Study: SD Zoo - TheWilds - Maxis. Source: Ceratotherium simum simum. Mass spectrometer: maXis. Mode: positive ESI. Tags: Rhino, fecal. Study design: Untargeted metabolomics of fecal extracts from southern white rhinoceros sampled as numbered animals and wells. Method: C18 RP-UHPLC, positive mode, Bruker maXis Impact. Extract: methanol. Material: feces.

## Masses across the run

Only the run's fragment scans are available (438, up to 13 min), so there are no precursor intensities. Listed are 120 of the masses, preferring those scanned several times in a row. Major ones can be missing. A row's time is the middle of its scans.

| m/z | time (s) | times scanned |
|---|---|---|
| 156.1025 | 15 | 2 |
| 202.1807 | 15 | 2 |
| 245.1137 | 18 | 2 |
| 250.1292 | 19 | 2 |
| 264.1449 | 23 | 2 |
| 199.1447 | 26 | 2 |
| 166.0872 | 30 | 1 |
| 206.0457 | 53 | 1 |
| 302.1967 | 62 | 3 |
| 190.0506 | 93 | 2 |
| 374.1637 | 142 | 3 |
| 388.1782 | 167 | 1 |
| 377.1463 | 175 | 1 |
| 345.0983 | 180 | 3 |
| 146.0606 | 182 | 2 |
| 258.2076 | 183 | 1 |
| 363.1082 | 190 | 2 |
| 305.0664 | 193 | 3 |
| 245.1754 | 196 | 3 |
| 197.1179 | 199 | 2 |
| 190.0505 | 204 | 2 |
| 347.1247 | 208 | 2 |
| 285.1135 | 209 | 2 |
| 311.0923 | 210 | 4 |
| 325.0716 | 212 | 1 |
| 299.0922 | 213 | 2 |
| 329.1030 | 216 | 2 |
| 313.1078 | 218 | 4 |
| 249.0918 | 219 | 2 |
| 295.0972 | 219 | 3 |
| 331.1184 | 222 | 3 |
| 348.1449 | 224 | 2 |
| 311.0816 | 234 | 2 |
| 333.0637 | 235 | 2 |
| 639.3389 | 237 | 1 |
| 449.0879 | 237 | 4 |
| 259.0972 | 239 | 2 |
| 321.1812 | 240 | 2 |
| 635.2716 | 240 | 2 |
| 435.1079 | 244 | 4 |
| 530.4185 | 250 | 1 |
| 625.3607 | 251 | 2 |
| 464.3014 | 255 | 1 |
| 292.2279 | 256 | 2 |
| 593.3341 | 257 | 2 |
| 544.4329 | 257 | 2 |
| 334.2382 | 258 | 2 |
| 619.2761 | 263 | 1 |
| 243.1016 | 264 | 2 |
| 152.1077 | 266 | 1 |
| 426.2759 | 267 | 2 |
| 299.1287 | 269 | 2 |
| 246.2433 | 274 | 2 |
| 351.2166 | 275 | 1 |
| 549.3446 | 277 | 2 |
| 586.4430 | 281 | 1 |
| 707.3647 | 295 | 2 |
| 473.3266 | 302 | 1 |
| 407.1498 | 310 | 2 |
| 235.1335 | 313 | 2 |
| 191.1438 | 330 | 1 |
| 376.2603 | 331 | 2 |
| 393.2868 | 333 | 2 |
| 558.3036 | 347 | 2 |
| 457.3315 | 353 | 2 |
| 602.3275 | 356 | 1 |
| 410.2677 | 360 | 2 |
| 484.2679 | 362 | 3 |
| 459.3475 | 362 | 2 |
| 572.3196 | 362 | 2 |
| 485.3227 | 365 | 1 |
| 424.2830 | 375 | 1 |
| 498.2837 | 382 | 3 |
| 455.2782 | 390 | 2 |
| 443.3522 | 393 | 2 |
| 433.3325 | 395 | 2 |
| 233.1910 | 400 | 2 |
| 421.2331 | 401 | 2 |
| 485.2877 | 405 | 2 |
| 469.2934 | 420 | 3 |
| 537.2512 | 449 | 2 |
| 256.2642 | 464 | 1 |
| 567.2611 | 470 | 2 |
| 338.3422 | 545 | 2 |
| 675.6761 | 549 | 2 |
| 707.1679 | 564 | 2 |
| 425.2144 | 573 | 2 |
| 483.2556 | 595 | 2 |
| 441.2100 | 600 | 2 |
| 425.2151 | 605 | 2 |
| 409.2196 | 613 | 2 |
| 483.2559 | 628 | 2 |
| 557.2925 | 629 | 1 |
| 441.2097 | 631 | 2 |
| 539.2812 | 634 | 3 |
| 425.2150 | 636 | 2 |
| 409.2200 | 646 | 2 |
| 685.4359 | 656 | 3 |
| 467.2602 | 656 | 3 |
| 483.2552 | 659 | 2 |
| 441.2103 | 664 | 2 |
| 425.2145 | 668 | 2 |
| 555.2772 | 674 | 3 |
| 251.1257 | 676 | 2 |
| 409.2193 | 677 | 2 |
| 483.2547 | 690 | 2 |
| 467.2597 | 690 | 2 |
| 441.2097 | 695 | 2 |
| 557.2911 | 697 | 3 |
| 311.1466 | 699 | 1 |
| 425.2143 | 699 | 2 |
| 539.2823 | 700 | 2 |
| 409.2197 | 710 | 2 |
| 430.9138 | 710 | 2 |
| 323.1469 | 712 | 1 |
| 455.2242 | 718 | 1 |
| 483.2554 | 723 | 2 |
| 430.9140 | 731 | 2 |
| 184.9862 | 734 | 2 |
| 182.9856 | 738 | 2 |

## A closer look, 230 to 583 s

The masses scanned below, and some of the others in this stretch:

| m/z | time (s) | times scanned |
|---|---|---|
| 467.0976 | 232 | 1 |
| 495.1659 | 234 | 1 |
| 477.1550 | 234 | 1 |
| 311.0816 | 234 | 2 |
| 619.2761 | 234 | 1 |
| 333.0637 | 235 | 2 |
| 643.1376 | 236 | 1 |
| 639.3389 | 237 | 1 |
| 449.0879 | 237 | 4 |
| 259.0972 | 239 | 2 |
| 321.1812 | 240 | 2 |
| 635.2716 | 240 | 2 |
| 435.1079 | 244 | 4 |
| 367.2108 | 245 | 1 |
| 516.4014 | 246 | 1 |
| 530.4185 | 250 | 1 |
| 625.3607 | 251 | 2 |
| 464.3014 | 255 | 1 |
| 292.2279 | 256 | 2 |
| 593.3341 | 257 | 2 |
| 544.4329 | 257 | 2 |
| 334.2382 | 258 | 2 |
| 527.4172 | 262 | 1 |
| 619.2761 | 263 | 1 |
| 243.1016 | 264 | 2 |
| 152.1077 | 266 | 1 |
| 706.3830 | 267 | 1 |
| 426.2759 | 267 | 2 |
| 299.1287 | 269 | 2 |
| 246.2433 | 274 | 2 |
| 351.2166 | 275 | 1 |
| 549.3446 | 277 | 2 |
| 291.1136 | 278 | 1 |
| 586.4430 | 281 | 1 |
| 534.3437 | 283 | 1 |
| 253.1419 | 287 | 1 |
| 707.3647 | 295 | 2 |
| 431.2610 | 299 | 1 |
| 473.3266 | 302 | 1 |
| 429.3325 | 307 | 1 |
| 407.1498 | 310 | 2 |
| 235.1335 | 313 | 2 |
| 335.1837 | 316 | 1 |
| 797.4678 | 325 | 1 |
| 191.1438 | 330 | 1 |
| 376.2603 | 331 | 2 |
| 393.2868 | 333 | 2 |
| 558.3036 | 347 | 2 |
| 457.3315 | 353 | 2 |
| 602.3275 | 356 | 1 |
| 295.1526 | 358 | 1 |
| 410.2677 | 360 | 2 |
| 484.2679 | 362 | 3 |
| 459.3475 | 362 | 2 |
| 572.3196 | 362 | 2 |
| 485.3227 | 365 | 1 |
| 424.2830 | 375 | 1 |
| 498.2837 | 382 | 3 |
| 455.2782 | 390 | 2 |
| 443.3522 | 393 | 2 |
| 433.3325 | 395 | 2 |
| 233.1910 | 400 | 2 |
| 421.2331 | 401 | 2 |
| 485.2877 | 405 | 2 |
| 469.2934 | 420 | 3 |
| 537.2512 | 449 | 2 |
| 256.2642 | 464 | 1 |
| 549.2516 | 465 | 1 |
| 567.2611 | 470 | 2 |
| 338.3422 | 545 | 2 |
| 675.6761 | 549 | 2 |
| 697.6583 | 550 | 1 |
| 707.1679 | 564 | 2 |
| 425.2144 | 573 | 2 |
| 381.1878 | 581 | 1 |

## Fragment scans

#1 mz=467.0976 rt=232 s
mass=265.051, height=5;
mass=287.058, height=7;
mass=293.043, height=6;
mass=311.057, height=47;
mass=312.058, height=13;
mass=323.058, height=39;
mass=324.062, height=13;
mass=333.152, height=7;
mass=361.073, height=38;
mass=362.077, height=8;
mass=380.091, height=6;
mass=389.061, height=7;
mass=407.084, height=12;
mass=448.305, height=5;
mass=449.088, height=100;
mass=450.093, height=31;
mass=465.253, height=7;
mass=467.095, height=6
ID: Likely formula C24H18O10 ([M+H]+, ion C24H19O10+). Confidence 0.88.
Peak assignments: 265.051 = C16H9O4+ | 287.058 = C15H11O6+ | 311.057 = C17H11O6+ | 323.058 = C18H11O6+ | 361.073 = C21H13O6+ | 449.088 = C24H17O9+ (loss of H2O) | 467.095 = C24H19O10+ (precursor)

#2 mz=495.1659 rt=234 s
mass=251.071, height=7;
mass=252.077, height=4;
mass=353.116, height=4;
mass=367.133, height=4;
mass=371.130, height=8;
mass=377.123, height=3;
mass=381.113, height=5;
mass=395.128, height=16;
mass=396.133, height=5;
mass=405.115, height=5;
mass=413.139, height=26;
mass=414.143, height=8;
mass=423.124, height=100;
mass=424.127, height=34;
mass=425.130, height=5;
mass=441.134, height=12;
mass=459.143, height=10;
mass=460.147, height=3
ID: Tentative composition C27H27O9+. Confidence 0.52.
Peak assignments: 251.071 = C16H11O3+ | 353.116 = C24H17O3+ | 367.133 = C25H19O3+ | 371.130 = C24H19O4+ | 381.113 = C25H17O4+ | 395.128 = C26H19O4+ | 405.115 = C27H17O4+ | 413.139 = C26H21O5+ | 423.124 = C27H19O5+ | 441.134 = C27H21O6+ (loss of 3 H2O) | 459.143 = C27H23O7+ (loss of 2 H2O)

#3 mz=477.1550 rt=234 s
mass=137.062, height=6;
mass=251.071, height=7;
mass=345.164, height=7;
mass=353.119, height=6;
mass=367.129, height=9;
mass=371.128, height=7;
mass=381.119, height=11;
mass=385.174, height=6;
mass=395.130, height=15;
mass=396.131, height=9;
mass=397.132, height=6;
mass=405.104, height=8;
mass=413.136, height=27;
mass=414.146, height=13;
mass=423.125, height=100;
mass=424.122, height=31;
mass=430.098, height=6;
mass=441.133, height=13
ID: Likely formula C27H24O8 ([M+H]+, ion C27H25O8+). Confidence 0.83.
Peak assignments: 137.062 = C8H9O2+ | 251.071 = C16H11O3+ | 353.119 = C24H17O3+ | 371.128 = C24H19O4+ | 395.130 = C26H19O4+ | 397.132 = C22H21O7+ (loss of C5H4O) | 423.125 = C27H19O5+ (loss of 3 H2O) | 441.133 = C27H21O6+ (loss of 2 H2O)

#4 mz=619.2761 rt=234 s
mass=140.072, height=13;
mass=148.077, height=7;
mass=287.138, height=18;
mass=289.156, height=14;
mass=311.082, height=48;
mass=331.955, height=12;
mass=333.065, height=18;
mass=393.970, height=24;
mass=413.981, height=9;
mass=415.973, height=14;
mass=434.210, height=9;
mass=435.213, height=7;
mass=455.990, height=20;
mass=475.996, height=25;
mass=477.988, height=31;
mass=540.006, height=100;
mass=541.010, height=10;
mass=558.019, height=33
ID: Ion formula C33H39N4O8+; adduct and structure open. This scan alone may not settle the call. Much of the strong signal is not assigned to this ion.

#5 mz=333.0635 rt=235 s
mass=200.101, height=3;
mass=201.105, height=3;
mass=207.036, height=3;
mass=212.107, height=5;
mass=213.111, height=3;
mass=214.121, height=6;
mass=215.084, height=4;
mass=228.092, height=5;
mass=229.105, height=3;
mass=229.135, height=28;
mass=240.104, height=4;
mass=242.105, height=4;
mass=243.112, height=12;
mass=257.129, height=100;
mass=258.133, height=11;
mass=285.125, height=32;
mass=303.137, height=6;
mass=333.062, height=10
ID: Ion formula C12H14N4NaO4S+; adduct and structure open. This ion alone may not settle the call. Much of the strong signal is not assigned to this ion.

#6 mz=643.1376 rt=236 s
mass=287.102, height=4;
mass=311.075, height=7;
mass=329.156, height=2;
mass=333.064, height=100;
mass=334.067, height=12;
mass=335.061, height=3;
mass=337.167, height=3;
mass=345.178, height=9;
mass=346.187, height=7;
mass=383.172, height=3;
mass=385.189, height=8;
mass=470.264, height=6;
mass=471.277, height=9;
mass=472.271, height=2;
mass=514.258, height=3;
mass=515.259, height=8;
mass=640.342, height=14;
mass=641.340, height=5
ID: [2M+Na]+ of C12H14N4O4S, probably Sulfadimethoxine, COc1cc(NS(=O)(=O)c2ccc(N)cc2)nc(OC)n1. Confidence 0.73. Likely class: Benzene and substituted derivatives. This ion alone may not settle the call.

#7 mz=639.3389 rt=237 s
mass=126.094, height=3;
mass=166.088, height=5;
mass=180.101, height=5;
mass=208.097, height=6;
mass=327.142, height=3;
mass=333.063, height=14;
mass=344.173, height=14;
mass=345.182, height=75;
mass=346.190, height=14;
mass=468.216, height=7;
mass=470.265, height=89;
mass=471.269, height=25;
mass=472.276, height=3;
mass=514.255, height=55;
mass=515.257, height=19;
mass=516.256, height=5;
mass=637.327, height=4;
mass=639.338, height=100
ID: Tentative composition C34H47N4O8+. Confidence 0.66.
Peak assignments: 166.088 = C9H12NO2+ | 208.097 = C11H14NO3+ | 344.173 = C16H26NO7+ | 346.190 = C16H28NO7+ | 468.216 = C25H30N3O6+ | 514.255 = C27H36N3O7+ | 639.338 = C34H47N4O8+ (precursor)

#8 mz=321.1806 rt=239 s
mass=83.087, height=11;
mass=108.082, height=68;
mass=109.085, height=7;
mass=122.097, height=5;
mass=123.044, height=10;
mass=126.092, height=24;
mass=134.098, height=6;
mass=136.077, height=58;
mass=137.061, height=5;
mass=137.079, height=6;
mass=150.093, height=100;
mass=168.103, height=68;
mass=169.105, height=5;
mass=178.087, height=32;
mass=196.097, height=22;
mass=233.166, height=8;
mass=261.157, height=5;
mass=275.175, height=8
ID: Likely formula C17H24N2O4 ([M+H]+, ion C17H25N2O4+). Confidence 0.89.
Peak assignments: 83.087 = C6H11+ | 108.082 = C7H10N+ | 122.097 = C8H12N+ | 126.092 = C7H12NO+ | 134.098 = C9H12N+ | 136.077 = C8H10NO+ | 137.061 = C8H9O2+ | 150.093 = C9H12NO+ | 168.103 = C9H14NO2+ | 178.087 = C10H12NO2+ | 196.097 = C10H14NO3+ | 233.166 = C14H21N2O+ (loss of C3H4O3) | 275.175 = C16H23N2O2+ (loss of CH2O2)

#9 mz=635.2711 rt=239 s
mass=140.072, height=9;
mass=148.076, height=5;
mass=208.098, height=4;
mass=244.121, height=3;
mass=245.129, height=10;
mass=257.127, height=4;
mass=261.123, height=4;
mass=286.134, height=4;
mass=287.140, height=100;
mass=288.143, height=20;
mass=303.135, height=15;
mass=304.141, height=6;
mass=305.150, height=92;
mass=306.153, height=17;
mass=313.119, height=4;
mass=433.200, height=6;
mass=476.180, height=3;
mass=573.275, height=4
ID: Likely formula C33H38N4O9 ([M+H]+, ion C33H39N4O9+). Confidence 0.76. Likely class: Tetrapyrroles and derivatives.
Peak assignments: 140.072 = C7H10NO2+ | 148.076 = C9H10NO+ | 208.098 = C11H14NO3+ | 245.129 = C14H17N2O2+ | 286.134 = C19H16N3+ | 287.140 = C16H19N2O3+ | 303.135 = C16H19N2O4+ | 305.150 = C16H21N2O4+ | 573.275 = C32H37N4O6+ (loss of CH2O3)

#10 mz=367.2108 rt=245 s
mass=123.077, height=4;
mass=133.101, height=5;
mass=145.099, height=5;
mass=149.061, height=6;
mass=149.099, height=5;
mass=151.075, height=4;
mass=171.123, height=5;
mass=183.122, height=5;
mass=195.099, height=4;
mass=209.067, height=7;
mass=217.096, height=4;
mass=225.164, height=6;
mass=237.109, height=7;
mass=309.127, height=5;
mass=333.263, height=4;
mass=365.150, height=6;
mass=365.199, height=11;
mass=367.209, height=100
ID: Tentative composition C18H32NaO6+. This scan alone may not settle the call.

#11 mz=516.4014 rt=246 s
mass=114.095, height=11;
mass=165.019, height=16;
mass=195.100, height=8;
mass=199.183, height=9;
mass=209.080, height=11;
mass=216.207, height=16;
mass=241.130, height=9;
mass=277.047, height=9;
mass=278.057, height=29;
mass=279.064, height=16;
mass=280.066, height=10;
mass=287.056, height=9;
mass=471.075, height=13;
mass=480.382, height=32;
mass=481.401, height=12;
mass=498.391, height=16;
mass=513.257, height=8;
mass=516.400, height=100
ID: Tentative composition C27H54N3O6+. This scan alone may not settle the call.

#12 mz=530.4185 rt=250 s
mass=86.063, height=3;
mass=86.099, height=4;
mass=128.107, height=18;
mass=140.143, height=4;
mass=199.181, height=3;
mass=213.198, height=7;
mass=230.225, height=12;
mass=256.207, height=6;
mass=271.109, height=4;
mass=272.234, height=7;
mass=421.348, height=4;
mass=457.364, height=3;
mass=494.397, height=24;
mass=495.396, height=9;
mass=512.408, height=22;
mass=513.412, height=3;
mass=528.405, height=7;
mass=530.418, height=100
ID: Likely formula C28H55N3O6 ([M+H]+, ion C28H56N3O6+). This scan alone may not settle the call. Confidence 0.84.
Peak assignments: 128.107 = C7H14NO+ | 140.143 = C9H18N+ | 199.181 = C11H23N2O+ | 213.198 = C12H25N2O+ | 230.225 = C12H28N3O+ | 256.207 = C18H26N+ | 272.234 = C14H30N3O2+ | 421.348 = C25H45N2O3+ | 457.364 = C25H49N2O5+ (loss of C3H7NO) | 494.397 = C28H52N3O4+ (loss of 2 H2O) | 512.408 = C28H54N3O5+ (loss of H2O) | 530.418 = C28H56N3O6+ (precursor)

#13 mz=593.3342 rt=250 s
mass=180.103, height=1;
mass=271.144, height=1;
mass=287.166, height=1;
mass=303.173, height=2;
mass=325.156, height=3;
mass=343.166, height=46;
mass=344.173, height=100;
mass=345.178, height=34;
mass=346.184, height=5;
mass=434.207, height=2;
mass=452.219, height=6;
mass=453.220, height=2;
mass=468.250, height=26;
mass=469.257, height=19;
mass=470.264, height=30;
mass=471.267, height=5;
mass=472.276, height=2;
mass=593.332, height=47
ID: Likely formula C33H44N4O6 ([M+H]+, ion C33H45N4O6+). Confidence 0.86. Likely class: Tetrapyrroles and derivatives.
Possible structures for C33H44N4O6 [M+H]+ (probability): CCC1=C(C)C(=O)NC1CC1=NC(=Cc2[nH]c(CC3NC(=O)C(CC)C3C)c(C)c2CCC(=O)O)C(CCC(=O)O)=C1C (in silico), p=12% | CCC=C(C)C(Cc1[nH]c(C=C2N=C(CC3NC(=O)C(C)=C3CC)C(C)=C2CCC(=O)O)c(CCC(=O)O)c1C)NC=O, p=4% | something else, p=84%
Peak assignments: 452.219 = C25H30N3O5+ | 468.250 = C26H34N3O5+ | 469.257 = C28H37O6+ | 470.264 = C26H36N3O5+ | 593.332 = C33H45N4O6+ (precursor)

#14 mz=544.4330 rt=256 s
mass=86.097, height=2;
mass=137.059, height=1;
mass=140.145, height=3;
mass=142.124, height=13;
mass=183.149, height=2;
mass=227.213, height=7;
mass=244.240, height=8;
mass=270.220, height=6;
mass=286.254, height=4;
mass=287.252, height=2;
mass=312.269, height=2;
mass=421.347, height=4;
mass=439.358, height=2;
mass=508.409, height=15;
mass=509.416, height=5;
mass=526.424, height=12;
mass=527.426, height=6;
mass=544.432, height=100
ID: Neutral losses: H2O to 526.424. Small ions: 140.145 C9H18N+, 86.097 C5H12N+.

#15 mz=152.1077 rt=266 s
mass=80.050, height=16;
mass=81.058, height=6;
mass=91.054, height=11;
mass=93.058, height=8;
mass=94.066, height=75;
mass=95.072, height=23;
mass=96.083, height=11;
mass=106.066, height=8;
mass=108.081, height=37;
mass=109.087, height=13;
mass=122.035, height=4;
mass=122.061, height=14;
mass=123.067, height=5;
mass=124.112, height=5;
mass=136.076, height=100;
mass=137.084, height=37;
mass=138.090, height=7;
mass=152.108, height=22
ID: Likely formula C9H13NO ([M+H]+, ion C9H14NO+). Confidence 0.87. Likely class: Pyridines and derivatives.
Peak assignments: 80.050 = C5H6N+ (loss of C4H8O) | 91.054 = C7H7+ (loss of C2H7NO) | 94.066 = C6H8N+ (loss of C3H6O) | 96.083 = C6H10N+ (loss of C3H4O) | 106.066 = C7H8N+ (loss of C2H6O) | 108.081 = C7H10N+ (loss of C2H4O) | 122.061 = C7H8NO+ (loss of C2H6) | 124.112 = C8H14N+ (loss of CO) | 136.076 = C8H10NO+ (loss of CH4) | 152.108 = C9H14NO+ (precursor)

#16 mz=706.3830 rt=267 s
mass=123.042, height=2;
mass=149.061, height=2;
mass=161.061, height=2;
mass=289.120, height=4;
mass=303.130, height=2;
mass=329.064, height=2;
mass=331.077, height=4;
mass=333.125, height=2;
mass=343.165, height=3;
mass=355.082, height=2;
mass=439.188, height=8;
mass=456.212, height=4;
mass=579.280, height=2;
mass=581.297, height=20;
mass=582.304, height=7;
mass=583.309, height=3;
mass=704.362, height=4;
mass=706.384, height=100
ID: Tentative composition C36H53N5NaO8+. Confidence 0.70.
Possible structures for C36H53N5O8 [M+Na]+ (probability): CC1CCCCOC(CN(C)C(=O)NC2CCCCC2)C(C)CN(C(C)CO)C(=O)c2cc(NC(=O)Nc3ccc(O)c(O)c3)ccc2O1 (in silico), p=13% | something else, p=87%
Peak assignments: 149.061 = C9H9O2+ | 161.061 = C10H9O2+ | 706.384 = C36H53N5NaO8+ (precursor)

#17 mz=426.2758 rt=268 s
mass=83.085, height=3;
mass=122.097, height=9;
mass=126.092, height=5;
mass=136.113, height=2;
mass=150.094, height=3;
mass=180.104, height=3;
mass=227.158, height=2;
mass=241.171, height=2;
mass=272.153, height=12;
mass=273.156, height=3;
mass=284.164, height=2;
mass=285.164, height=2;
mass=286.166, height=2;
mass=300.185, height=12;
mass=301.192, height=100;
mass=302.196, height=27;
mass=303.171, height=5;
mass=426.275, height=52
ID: Tentative composition C25H36N3O3+. Confidence 0.69.
Peak assignments: 122.097 = C8H12N+ | 126.092 = C7H12NO+ | 301.192 = C18H25N2O2+ | 303.171 = C17H23N2O3+ | 426.275 = C25H36N3O3+ (precursor)

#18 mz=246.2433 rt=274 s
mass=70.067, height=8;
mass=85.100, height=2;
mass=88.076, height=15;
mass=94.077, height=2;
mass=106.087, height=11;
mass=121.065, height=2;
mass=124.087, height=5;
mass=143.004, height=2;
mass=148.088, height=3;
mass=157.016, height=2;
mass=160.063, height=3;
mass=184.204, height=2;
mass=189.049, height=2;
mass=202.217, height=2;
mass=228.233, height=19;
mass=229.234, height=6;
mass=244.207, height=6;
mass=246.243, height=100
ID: Likely formula C14H31NO2 ([M+H]+, ion C14H32NO2+). This scan alone may not settle the call. Confidence 0.81.
Possible structures for C14H28O2 [M+NH4]+ (probability): Myristic acid, CCCCCCCCCCCCCC(=O)O, p=16% | something else, p=84%
Peak assignments: 88.076 = C4H10NO+ | 106.087 = C4H12NO2+ | 202.217 = C12H28NO+ (loss of C2H4O) | 228.233 = C14H30NO+ (loss of H2O) | 246.243 = C14H32NO2+ (precursor)

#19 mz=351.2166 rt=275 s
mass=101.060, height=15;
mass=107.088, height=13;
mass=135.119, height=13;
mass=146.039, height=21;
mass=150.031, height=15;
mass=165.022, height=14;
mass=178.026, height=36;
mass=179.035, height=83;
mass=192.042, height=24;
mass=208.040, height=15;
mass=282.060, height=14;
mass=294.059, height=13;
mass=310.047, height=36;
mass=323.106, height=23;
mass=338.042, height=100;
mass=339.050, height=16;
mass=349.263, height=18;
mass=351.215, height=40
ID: Tentative composition C20H31O5+. Much of the strong signal is not assigned to this ion.

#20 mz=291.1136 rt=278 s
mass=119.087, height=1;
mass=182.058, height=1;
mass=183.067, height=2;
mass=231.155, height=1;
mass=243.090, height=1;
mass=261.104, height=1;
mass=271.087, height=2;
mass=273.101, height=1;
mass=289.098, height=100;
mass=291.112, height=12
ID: Tentative composition C18H15N2O2+.

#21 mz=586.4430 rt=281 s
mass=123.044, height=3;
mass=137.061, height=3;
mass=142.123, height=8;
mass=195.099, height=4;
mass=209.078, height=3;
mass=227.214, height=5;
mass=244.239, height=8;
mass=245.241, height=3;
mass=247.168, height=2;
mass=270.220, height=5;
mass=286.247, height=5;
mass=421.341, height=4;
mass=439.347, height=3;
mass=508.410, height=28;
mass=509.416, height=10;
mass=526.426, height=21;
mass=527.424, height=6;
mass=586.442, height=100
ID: Neutral losses: C2H4O2 to 526.426. Tentative formulas, best first: C31H60N3O7+, score 0.18.

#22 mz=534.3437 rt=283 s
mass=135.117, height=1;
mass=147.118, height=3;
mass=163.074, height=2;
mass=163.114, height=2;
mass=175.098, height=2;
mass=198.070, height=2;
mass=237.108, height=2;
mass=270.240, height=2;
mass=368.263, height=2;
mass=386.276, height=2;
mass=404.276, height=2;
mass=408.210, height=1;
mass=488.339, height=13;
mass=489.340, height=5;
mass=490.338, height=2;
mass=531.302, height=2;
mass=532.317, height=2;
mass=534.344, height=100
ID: Neutral losses: CH2O2 to 488.339. Small ions: 163.114 C11H15O+, 147.118 C11H15+.

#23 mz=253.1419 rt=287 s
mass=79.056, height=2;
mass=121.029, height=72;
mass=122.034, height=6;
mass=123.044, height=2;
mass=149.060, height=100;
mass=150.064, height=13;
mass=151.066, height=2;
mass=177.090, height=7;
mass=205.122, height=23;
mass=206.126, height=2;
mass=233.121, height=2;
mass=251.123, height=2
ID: Ion formula C12H22NaO4+; adduct and structure open. This ion alone may not settle the call.

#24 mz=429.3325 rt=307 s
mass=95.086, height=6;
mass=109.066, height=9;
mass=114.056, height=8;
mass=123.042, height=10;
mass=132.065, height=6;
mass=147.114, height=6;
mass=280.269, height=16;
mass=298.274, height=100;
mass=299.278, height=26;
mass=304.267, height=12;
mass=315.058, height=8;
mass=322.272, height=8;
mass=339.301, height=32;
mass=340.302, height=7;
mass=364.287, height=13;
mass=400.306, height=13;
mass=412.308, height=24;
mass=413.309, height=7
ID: Neutral losses: NH3 to 412.308. Tentative formulas, best first: C23H45N2O5+, score 0.84. Assuming C23H45N2O5+: assigned product ions: 412.308 C23H42NO5+, 400.306 C22H42NO5+, 364.287 C22H38NO3+, 339.301 C20H39N2O2+, 304.267 C20H34NO+, 298.274 C18H36NO2+, 147.114 C6H15N2O2+, 132.065 C5H10NO3+, 114.056 C5H8NO2+, 109.066 C7H9O+, 95.086 C7H11+.

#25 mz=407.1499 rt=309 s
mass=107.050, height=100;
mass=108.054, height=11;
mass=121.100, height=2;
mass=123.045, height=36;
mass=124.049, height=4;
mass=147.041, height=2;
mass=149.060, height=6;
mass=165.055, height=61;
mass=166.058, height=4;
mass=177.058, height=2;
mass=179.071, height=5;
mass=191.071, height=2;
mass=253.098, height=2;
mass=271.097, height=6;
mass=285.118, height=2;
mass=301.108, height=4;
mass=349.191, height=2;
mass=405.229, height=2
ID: Likely formula C24H22O6 ([M+H]+, ion C24H23O6+). Confidence 0.78.
Peak assignments: 107.050 = C7H7O+ | 149.060 = C9H9O2+ | 165.055 = C9H9O3+ | 179.071 = C10H11O3+ | 271.097 = C16H15O4+

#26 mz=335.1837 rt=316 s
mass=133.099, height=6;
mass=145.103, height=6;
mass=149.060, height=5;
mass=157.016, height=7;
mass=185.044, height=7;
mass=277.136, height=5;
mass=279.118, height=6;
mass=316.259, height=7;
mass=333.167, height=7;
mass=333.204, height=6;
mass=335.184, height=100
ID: Tentative composition C17H28NaO5+. This scan alone may not settle the call.

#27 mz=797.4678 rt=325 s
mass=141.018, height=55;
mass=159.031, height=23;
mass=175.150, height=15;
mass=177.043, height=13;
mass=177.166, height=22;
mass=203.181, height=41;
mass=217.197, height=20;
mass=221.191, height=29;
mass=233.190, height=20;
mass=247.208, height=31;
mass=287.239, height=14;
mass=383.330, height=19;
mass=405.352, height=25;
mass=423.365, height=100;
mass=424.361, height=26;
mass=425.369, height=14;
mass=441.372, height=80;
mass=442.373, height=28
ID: [M+H]+ of C42H68O14; a weak lead is Soyasaponin III, CC1(C)CC(O)C2(C)CCC3(C)C(=CCC4C5(C)CCC(OC6OC(C(=O)O)C(O)C(O)C6OC6OC(CO)C(O)C(O)C6O)C(C)(CO)C5CCC43C)C2C1 or something close to it. Confidence 0.66. Likely class: Prenol lipids.
Peak assignments: 141.018 = C6H5O4+ | 159.031 = C6H7O5+ | 175.150 = C13H19+ | 177.166 = C13H21+ | 203.181 = C15H23+ | 217.197 = C16H25+ | 221.191 = C15H25O+ | 233.190 = C16H25O+ | 247.208 = C17H27O+ | 287.239 = C20H31O+ | 383.330 = C27H43O+ | 405.352 = C30H45+ | 423.365 = C30H47O+ | 441.372 = C30H49O2+

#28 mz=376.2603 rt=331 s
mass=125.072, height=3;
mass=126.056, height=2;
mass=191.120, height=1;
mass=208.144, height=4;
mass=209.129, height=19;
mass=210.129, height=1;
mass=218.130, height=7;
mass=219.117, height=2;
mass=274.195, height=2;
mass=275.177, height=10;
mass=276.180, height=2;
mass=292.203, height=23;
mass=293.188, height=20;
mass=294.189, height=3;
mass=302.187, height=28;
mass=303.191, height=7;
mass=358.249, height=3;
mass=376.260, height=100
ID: [M+H]+ of C21H33N3O3, probably CC(C)(C)C(=O)Nc1cc(NC(=O)C(C)(C)C)cc(NC(=O)C(C)(C)C)c1. Confidence 0.71. Likely class: Benzene and substituted derivatives.
Possible structures for C21H33N3O3 [M+H]+ (probability): CC(C)(C)C(=O)Nc1cc(NC(=O)C(C)(C)C)cc(NC(=O)C(C)(C)C)c1, p=71% | something else, p=29%
Peak assignments: 125.072 = C6H9N2O+ | 126.056 = C6H8NO2+ | 191.120 = C11H15N2O+ | 208.144 = C11H18N3O+ | 209.129 = C11H17N2O2+ | 218.130 = C12H16N3O+ | 275.177 = C16H23N2O2+ (*c1cc(NC(=O)C(C)(C)C)cc(NC(=O)C(C)(C)C)c1) | 292.203 = C16H26N3O2+ (*Nc1cc(NC(=O)C(C)(C)C)cc(NC(=O)C(C)(C)C)c1) | 293.188 = C16H25N2O3+ (loss of C5H9N) | 302.187 = C17H24N3O2+ (loss of C4H10O) | 358.249 = C21H32N3O2+ (loss of H2O) | 376.260 = C21H34N3O3+ (precursor)

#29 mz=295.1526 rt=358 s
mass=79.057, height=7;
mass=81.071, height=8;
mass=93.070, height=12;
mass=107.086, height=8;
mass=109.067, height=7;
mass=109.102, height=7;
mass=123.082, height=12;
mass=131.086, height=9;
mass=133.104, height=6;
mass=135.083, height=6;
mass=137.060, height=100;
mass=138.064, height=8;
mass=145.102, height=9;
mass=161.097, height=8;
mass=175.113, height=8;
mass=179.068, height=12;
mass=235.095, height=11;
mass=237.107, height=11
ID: Small ions: 145.102 C11H13+, 123.082 C8H11O+, 109.102 C8H13+, 107.086 C8H11+, 93.070 C7H9+, 81.071 C6H9+. Tentative formulas, best first: C14H22F3O3+, score 0.13.

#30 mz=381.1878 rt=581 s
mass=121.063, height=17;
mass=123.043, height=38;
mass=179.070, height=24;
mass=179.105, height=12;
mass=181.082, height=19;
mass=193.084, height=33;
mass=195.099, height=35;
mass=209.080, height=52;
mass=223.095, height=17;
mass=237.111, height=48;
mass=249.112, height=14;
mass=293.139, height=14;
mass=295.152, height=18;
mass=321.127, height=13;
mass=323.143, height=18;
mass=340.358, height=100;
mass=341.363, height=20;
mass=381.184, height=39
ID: Likely formula C18H30O7 ([M+Na]+, ion C18H30NaO7+). Confidence 0.87.
Peak assignments: 121.063 = C6H10NaO+ | 179.105 = C9H16NaO2+ | 193.084 = C9H14NaO3+ | 195.099 = C9H16NaO3+ | 209.080 = C9H14NaO4+ | 223.095 = C10H16NaO4+ | 249.112 = C12H18NaO4+ | 295.152 = C14H24NaO5+ (loss of C4H6O2)

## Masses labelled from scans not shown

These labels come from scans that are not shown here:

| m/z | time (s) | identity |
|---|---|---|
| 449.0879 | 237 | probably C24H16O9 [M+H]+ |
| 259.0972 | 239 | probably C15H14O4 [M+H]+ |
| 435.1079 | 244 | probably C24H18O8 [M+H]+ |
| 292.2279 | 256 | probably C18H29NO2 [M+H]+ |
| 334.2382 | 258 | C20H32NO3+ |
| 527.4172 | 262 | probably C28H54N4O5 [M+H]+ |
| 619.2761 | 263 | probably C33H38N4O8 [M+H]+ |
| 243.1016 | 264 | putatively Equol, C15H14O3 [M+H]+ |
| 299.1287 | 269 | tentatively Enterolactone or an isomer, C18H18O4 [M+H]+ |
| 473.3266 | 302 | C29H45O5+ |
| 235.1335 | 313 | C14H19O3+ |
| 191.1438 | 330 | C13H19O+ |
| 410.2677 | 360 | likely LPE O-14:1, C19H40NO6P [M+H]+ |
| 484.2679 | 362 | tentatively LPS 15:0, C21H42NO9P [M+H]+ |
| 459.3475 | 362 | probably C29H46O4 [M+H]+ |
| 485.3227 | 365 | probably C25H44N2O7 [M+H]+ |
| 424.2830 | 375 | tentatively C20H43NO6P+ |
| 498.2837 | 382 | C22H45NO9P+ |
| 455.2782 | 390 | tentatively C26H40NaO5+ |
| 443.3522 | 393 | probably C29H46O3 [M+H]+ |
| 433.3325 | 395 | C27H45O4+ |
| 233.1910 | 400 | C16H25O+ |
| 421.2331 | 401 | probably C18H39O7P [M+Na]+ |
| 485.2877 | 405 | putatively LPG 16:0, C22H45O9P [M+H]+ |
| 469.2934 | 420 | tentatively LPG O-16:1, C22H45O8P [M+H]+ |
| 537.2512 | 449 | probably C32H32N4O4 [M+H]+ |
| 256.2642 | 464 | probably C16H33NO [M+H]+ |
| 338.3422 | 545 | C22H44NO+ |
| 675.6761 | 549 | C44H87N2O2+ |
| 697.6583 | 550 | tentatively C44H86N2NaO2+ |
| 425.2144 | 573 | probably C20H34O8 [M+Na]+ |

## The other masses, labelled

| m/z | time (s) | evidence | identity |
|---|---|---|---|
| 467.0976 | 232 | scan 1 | probably C24H18O10 [M+H]+ |
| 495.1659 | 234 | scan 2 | tentatively C27H27O9+ |
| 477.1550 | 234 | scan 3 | probably C27H24O8 [M+H]+ |
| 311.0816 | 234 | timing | probably [M+H]+ of the molecule that gives 643.1376 (likely Sulfadimethoxine), often an added standard |
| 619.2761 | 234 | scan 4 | probably C33H39N4O8+ (the spectrum may be mixed) |
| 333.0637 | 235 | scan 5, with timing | probably [M+Na]+ of the molecule that gives 643.1376 (likely Sulfadimethoxine), often an added standard |
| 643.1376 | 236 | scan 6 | likely Sulfadimethoxine, C12H14N4O4S [2M+Na]+, often an added standard |
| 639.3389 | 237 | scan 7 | tentatively C34H47N4O8+ |
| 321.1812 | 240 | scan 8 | probably C17H24N2O4 [M+H]+ |
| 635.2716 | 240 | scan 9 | probably C33H38N4O9 [M+H]+ |
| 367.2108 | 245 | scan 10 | tentatively C18H32NaO6+ |
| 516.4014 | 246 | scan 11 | tentatively C27H54N3O6+ |
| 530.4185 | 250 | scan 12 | probably C28H55N3O6 [M+H]+ |
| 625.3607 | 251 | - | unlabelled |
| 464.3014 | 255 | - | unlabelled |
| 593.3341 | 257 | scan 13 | probably C33H44N4O6 [M+H]+ |
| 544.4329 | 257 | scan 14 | unlabelled |
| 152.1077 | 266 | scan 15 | probably C9H13NO [M+H]+ |
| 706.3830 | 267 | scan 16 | tentatively C36H53N5NaO8+ |
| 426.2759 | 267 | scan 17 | tentatively C25H36N3O3+ |
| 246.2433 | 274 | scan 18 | probably C14H31NO2 [M+H]+ |
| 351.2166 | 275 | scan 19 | tentatively C20H31O5+ (the spectrum may be mixed) |
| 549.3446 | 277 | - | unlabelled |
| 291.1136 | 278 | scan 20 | tentatively C18H15N2O2+ |
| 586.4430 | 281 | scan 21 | unlabelled |
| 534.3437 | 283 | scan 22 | unlabelled |
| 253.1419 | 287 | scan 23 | probably C12H22NaO4+ |
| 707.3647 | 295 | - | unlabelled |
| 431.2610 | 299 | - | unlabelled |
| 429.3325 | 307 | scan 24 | unlabelled |
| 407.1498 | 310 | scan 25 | probably C24H22O6 [M+H]+ |
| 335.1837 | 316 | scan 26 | tentatively C17H28NaO5+ |
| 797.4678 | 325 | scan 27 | tentatively Soyasaponin III or an isomer, C42H68O14 [M+H]+ |
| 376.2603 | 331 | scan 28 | likely CC(C)(C)C(=O)Nc1cc(NC(=O)C(C)(C)C)cc(NC(=O)C(C)(C)C)c1, C21H33N3O3 [M+H]+, usually a lab contaminant |
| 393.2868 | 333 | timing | probably [M+NH4]+ of the molecule that gives 376.2603 (C21H33N3O3), usually a lab contaminant |
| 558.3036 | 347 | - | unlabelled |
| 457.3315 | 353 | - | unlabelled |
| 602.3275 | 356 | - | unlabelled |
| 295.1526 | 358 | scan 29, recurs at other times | unlabelled (perhaps background, or a peak's tail) |
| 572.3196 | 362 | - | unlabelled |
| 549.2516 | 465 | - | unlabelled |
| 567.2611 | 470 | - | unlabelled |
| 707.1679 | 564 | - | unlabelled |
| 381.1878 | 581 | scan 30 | probably C18H30O7 [M+Na]+ |

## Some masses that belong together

- At 236 s, 3 masses probably come from one molecule, likely Sulfadimethoxine (C12H14N4O4S), often an added standard: 643.1376 [2M+Na]+, 311.0816 [M+H]+ and 333.0637 [M+Na]+.
- At 331 s, 2 masses probably come from one molecule, likely CC(C)(C)C(=O)Nc1cc(NC(=O)C(C)(C)C)cc(NC(=O)C(C)(C)C)c1 (C21H33N3O3), usually a lab contaminant: 376.2603 [M+H]+ and 393.2868 [M+NH4]+.